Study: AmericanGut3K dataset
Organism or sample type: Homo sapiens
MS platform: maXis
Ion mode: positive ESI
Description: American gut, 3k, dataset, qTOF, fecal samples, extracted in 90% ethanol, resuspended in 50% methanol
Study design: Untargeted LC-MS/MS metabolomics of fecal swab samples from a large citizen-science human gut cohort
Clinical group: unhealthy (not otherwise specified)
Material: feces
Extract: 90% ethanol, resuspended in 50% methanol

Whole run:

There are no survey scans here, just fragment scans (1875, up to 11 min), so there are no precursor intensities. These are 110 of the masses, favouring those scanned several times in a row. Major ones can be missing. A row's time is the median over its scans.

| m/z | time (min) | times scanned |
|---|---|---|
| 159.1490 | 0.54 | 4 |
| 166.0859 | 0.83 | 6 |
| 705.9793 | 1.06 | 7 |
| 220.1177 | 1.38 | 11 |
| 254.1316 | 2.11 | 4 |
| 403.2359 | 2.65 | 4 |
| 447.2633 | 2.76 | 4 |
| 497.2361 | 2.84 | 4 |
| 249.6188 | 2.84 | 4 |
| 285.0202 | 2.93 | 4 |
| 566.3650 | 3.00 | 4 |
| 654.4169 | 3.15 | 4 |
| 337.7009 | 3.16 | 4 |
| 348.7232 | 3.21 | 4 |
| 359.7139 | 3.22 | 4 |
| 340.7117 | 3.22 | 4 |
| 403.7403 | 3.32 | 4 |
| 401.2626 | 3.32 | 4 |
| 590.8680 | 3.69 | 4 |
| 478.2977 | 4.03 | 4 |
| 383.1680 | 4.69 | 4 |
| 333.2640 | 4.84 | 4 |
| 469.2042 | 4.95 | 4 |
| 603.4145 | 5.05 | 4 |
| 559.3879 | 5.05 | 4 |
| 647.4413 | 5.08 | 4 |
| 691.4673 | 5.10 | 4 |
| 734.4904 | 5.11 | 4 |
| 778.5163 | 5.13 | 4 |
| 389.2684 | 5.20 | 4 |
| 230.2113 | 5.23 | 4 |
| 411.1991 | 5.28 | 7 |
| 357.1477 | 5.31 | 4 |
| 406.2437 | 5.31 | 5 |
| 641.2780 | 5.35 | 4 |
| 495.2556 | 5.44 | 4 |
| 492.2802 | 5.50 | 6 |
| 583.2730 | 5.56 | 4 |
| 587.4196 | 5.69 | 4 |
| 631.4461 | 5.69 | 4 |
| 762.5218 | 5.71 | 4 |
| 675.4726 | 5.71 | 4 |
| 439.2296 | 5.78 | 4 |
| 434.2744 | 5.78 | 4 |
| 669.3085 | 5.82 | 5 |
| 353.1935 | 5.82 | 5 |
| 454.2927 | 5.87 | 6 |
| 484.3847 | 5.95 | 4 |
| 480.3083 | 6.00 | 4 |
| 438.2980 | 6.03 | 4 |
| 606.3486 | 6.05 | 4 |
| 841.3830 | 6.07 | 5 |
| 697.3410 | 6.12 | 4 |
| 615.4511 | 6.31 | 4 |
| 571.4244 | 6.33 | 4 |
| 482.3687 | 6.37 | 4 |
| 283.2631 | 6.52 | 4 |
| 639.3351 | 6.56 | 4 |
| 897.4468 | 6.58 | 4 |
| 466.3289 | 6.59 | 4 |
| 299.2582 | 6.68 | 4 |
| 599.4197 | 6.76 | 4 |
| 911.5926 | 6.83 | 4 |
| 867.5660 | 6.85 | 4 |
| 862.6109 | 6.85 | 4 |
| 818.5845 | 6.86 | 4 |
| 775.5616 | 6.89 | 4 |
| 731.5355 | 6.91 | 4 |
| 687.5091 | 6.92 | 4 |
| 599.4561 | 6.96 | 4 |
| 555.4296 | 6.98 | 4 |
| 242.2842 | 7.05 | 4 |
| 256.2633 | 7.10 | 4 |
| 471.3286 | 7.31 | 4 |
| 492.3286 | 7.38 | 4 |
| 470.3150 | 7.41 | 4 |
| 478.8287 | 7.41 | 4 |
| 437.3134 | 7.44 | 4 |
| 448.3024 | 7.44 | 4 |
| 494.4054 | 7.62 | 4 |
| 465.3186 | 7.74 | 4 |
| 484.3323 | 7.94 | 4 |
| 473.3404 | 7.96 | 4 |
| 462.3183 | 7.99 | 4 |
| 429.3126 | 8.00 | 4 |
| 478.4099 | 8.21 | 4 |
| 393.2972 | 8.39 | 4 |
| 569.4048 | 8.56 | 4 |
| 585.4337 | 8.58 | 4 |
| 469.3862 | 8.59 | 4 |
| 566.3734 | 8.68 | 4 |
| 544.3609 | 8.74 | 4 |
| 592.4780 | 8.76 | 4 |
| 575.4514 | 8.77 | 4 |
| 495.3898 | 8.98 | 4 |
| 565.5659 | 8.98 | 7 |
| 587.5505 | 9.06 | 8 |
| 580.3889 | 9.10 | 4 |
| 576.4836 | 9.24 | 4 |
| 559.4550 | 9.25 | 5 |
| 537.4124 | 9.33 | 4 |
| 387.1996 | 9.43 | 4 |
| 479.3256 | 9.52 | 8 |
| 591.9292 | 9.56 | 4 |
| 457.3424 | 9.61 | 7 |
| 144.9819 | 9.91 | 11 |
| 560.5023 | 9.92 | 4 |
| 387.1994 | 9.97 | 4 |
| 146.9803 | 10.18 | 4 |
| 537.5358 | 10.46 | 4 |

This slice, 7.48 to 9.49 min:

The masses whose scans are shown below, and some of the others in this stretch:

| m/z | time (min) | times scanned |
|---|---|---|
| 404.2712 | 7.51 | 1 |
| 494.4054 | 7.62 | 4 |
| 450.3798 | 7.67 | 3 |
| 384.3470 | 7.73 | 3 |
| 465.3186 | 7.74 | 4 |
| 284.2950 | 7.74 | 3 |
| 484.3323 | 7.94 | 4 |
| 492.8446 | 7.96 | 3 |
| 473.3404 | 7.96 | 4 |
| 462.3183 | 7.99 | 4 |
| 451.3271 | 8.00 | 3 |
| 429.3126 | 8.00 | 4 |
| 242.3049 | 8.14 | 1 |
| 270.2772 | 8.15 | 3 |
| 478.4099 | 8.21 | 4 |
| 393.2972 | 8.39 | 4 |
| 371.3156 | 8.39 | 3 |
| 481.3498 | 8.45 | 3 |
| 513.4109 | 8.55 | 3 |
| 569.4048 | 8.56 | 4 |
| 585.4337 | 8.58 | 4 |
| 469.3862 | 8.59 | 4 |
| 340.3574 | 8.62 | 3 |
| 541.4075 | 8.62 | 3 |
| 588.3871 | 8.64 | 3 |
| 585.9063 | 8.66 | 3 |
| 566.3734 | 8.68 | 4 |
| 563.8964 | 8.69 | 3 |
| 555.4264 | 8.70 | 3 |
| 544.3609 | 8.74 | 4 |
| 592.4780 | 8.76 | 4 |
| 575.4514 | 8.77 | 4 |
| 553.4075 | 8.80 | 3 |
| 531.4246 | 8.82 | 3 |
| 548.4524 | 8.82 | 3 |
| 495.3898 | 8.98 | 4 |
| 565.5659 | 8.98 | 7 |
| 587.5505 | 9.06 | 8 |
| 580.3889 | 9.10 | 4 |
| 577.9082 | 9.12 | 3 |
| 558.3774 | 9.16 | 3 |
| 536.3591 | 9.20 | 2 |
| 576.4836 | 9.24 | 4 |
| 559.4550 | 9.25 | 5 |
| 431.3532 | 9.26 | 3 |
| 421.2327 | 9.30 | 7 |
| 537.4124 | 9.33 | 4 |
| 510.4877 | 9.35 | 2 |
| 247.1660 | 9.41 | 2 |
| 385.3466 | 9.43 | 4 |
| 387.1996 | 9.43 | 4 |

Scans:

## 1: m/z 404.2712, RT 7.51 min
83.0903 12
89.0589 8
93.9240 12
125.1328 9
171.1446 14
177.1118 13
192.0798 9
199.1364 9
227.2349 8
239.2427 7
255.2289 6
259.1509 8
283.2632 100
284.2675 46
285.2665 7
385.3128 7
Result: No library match. Formula: undetermined. Low-mass fragments fit 125.1328 C9H17+, 89.0589 C4H9O2+.

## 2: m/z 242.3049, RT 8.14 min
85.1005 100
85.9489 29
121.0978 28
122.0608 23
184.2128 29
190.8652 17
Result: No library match. Formula: undetermined.

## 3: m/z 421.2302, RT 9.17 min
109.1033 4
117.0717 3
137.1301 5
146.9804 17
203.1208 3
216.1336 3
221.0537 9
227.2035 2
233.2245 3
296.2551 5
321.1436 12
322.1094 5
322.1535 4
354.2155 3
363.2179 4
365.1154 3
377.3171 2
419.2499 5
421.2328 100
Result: [M+Na]+ of C18H39O7P, probably Tri(butoxyethyl)phosphate, CCCCOCCOP(=O)(OCCOCCCC)OCCOCCCC. Likely class: Organic phosphoric acids and derivatives.
Chance of each structure for C18H39O7P [M+Na]+: Tri(butoxyethyl)phosphate, CCCCOCCOP(=O)(OCCOCCCC)OCCOCCCC 0.71 | something else 0.29
Peak formulas, by exact mass: 421.2328: C18H39NaO7P+ precursor | 321.1436: C12H27NaO6P+ | 221.0537: C6H15NaO5P+ | 146.9804: C2H5NaO4P+

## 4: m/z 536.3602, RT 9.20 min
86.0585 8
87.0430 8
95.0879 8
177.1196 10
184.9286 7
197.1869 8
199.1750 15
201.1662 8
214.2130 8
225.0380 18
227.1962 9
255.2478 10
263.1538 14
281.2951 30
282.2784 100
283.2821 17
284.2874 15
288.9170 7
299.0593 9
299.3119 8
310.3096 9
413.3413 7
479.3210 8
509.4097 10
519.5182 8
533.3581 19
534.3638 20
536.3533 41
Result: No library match. Formula: undetermined. Low-mass fragments fit 87.0430 C4H7O2+.

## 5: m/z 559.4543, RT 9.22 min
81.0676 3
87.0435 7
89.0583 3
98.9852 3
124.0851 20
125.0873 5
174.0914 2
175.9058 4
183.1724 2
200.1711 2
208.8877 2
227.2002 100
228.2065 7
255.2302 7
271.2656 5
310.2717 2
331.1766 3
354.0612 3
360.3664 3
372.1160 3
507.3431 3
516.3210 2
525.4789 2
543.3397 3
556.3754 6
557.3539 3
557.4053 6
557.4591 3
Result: Best ion formula, uncertain: C32H63O7+. A better scan would help confirm this.
Chance of each structure for C32H62O7 [M+H]+: CCCCCCCCCCCC(=O)OCCOCCOCCOCCOC(=O)CCCCCCCCCCC 0.18 | something else 0.82
Peak formulas, by exact mass: 255.2302: C16H31O2+ | 227.2002: C14H27O2+ | 87.0435: C4H7O2+

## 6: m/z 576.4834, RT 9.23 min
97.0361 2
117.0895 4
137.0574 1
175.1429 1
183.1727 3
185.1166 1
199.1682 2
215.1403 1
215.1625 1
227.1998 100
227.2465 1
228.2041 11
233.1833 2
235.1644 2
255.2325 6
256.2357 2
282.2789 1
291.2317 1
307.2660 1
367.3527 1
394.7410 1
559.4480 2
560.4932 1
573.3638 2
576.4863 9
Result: Best ion formula, uncertain: C32H66NO7+. This ion alone may not settle the call.
Peak formulas, by exact mass: 576.4863: C32H66NO7+ precursor | 255.2325: C16H31O2+ | 227.1998: C14H27O2+

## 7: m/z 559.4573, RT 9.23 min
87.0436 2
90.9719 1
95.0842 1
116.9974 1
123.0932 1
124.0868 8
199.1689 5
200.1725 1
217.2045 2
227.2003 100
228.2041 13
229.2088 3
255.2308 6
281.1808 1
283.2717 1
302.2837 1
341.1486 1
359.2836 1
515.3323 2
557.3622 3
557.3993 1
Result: Best ion formula, uncertain: C32H63O7+. A better scan would help confirm this.
Chance of each structure for C32H62O7 [M+H]+: CCCCCCCCCCCC(=O)OCCOCCOCCOCCOC(=O)CCCCCCCCCCC 0.18 | something else 0.82
Peak formulas, by exact mass: 255.2308: C16H31O2+ | 227.2003: C14H27O2+ | 199.1689: C12H23O2+

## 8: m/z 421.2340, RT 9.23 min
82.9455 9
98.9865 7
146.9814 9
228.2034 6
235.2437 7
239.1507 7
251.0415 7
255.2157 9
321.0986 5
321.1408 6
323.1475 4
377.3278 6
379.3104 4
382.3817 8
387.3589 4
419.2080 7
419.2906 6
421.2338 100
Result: Best ion formula, uncertain: C18H39NaO7P+. A better scan would help confirm this.

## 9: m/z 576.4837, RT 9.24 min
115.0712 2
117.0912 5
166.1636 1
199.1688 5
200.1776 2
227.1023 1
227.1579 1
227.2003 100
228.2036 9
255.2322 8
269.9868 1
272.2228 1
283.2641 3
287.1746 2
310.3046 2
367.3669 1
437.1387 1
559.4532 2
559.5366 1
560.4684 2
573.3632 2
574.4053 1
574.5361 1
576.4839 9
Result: Tentatively CCCCCCCCCCCC(=O)OCCOCCOCCOCCOC(=O)CCCCCCCCCCC or a related isomer (C32H62O7, [M+NH4]+). Likely class: Glycerolipids.
Peak formulas, by exact mass: 576.4839: C32H66NO7+ precursor | 255.2322: C16H31O2+ | 227.2003: C14H27O2+ | 199.1688: C12H23O2+ | 117.0912: C6H13O2+

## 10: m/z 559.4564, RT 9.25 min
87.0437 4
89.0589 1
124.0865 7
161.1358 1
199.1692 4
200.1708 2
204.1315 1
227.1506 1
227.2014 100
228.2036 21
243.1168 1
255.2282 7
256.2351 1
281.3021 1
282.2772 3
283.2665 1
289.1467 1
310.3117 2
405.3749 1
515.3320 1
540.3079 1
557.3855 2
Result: Comes out with scan 9, and the two masses fit one molecule, C32H62O7, as [M+NH4]+ there and [M+H]+ here. The ion is then C32H63O7+.
Peak formulas, by exact mass: 227.2014: C14H27O2+

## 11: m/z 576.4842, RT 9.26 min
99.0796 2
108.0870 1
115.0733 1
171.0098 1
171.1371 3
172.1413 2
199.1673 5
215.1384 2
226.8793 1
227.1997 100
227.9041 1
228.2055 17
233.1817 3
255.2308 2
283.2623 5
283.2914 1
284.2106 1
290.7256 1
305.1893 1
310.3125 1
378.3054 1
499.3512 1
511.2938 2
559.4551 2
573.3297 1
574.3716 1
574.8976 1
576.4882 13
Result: Best ion formula, uncertain: C32H66NO7+. This ion alone may not settle the call.
Peak formulas, by exact mass: 576.4882: C32H66NO7+ precursor | 283.2623: C18H35O2+ | 227.1997: C14H27O2+

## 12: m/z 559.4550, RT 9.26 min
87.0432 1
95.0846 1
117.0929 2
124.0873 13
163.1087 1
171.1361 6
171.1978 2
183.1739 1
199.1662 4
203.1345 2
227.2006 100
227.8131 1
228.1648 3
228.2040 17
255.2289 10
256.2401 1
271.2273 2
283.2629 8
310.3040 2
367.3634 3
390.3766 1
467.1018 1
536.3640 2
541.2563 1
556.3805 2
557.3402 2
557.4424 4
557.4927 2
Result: Comes out with scan 9, and together they fit one molecule, C32H62O7, as [M+NH4]+ there and [M+H]+ here. Tentatively CCCCCCCCCCCC(=O)OCCOCCOCCOCCOC(=O)CCCCCCCCCCC or a related isomer (C32H62O7, [M+H]+).
Peak formulas, by exact mass: 283.2629: C18H35O2+ | 227.2006: C14H27O2+

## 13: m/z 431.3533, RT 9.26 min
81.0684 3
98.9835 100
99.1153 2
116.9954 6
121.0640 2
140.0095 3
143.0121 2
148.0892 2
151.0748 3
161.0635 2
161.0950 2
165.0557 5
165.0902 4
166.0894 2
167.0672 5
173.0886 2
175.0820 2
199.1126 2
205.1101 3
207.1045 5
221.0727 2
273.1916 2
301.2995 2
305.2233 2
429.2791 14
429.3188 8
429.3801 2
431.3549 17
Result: Best ion formula, uncertain: C28H47O3+. A better scan would help confirm this. Some main peaks are unassigned, so the spectrum may be mixed.

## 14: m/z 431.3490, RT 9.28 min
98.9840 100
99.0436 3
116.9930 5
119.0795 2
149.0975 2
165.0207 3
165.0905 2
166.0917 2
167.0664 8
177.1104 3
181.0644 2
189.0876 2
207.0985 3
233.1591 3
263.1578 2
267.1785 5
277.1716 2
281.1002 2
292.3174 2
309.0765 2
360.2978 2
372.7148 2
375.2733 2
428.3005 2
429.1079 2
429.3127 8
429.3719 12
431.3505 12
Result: Best ion formula, uncertain: C28H47O3+. A better scan would help confirm this. Some main peaks are unassigned, so the spectrum may be mixed.

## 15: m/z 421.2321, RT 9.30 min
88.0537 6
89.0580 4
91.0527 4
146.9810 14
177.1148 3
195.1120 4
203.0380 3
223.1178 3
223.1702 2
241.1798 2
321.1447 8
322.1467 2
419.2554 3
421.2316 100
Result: [M+Na]+ of C18H39O7P, probably Tri(butoxyethyl)phosphate, CCCCOCCOP(=O)(OCCOCCCC)OCCOCCCC.

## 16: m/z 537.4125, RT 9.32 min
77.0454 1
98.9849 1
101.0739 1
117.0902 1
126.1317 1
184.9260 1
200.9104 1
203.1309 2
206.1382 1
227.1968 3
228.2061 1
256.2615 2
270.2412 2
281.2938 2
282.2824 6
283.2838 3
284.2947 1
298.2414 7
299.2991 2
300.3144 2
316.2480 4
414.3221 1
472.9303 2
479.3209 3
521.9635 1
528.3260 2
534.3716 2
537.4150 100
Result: Best ion formula, uncertain: C30H58NaO6+. This ion alone may not settle the call.

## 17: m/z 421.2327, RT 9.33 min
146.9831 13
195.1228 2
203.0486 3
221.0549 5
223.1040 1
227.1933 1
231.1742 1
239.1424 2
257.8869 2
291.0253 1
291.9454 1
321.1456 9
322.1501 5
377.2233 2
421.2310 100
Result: [M+Na]+ of C18H39O7P, probably Tri(butoxyethyl)phosphate, CCCCOCCOP(=O)(OCCOCCCC)OCCOCCCC. Likely class: Organic phosphoric acids and derivatives.
Chance of each structure for C18H39O7P [M+Na]+: Tri(butoxyethyl)phosphate, CCCCOCCOP(=O)(OCCOCCCC)OCCOCCCC 0.87 | something else 0.13
Peak formulas, by exact mass: 421.2310: C18H39NaO7P+ precursor | 231.1742: C16H23O+ | 221.0549: C6H15NaO5P+ | 146.9831: C4H4O4P+

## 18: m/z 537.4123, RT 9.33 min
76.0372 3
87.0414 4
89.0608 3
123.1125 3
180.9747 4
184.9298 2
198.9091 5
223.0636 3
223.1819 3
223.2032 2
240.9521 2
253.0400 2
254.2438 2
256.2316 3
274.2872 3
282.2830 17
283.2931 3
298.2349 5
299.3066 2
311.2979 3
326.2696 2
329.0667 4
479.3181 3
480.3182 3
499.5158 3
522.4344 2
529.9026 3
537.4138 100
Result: Best ion formula, uncertain: C30H58NaO6+. This ion alone may not settle the call.

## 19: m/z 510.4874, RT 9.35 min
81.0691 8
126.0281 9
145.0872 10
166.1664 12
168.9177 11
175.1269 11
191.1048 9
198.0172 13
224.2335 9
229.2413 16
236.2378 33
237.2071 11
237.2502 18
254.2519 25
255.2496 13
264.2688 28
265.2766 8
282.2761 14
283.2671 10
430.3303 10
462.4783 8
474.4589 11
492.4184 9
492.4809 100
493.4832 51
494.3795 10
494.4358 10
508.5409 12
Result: The ion is C32H64NO3+.

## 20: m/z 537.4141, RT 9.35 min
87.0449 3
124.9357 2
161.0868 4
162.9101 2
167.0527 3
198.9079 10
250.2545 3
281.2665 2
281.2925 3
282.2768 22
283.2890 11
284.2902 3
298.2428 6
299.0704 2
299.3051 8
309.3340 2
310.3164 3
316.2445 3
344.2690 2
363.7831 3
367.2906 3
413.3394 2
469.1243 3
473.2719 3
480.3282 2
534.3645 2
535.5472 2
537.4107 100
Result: Best ion formula, uncertain: C30H58NaO6+. This ion alone may not settle the call.

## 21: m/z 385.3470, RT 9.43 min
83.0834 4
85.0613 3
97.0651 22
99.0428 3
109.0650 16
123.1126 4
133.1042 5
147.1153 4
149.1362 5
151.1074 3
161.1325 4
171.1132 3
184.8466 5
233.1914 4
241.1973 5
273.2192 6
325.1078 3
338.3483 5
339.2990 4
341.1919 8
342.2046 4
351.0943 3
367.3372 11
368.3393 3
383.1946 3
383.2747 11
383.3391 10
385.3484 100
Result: The ion is C27H45O+.

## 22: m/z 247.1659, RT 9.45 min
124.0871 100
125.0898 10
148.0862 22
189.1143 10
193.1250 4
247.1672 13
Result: Best ion formula, uncertain: C12H19N6+.
Peak formulas, by exact mass: 247.1672: C12H19N6+ precursor | 148.0862: C8H10N3+ loss of C4H9N3 | 124.0871: C6H10N3+

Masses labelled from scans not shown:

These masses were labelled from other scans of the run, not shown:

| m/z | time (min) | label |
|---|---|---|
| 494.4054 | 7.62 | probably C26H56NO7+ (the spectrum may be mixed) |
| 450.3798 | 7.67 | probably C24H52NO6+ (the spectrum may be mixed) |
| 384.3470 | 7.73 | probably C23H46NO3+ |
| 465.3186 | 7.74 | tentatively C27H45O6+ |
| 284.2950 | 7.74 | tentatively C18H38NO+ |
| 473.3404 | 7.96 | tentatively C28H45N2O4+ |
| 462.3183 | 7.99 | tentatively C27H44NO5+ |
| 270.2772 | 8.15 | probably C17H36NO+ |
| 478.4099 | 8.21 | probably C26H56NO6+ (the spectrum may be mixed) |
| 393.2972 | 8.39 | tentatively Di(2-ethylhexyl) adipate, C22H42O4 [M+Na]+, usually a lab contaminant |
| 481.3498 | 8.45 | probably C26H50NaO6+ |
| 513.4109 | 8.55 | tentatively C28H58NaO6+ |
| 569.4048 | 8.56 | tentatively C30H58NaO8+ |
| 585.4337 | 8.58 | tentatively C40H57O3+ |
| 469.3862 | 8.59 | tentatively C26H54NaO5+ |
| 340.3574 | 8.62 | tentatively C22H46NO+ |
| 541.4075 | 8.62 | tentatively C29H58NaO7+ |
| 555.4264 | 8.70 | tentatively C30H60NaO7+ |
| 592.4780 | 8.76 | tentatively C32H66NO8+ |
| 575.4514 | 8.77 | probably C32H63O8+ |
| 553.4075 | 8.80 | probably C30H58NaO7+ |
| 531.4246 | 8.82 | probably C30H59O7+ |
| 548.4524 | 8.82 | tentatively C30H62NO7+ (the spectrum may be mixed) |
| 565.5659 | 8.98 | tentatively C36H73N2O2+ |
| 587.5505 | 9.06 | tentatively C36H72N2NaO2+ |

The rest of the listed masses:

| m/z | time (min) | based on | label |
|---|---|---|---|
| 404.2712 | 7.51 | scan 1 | unknown |
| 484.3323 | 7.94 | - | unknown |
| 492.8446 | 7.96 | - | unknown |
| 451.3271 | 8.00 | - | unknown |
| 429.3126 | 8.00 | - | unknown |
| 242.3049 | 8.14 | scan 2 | unknown |
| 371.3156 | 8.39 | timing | probably [M+H]+ of the molecule that gives 393.2972 (tentatively Di(2-ethylhexyl) adipate), usually a lab contaminant |
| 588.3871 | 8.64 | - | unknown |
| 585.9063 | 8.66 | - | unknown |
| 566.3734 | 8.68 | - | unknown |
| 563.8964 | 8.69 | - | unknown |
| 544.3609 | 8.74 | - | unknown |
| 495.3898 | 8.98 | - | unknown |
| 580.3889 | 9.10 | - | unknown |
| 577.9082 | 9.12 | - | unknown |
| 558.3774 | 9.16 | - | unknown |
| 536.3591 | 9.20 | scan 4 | unknown |
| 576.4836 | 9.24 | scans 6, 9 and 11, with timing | probably [M+NH4]+ of the molecule that gives 559.4550 (C32H62O7), usually a lab contaminant |
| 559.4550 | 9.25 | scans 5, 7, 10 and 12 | tentatively CCCCCCCCCCCC(=O)OCCOCCOCCOCCOC(=O)CCCCCCCCCCC or an isomer, C32H62O7 [M+H]+, usually a lab contaminant |
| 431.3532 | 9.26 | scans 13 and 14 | tentatively C28H47O3+ (the spectrum may be mixed) |
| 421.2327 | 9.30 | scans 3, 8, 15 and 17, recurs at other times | likely Tri(butoxyethyl)phosphate, C18H39O7P [M+Na]+, usually a lab contaminant (perhaps background, or a peak's tail) |
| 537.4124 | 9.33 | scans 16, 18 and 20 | tentatively C30H58NaO6+ |
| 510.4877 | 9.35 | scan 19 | probably C32H64NO3+ |
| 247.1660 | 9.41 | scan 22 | tentatively C12H19N6+ |
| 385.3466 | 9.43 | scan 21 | probably C27H45O+ |
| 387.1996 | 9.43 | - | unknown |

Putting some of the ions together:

- At 8.39 min, 2 masses probably come from one molecule, tentatively Di(2-ethylhexyl) adipate (C22H42O4), usually a lab contaminant: 393.2972 [M+Na]+ and 371.3156 [M+H]+.
- At 9.25 min, 2 masses probably come from one molecule, tentatively CCCCCCCCCCCC(=O)OCCOCCOCCOCCOC(=O)CCCCCCCCCCC or an isomer (C32H62O7), usually a lab contaminant: 559.4550 [M+H]+ and 576.4836 [M+NH4]+.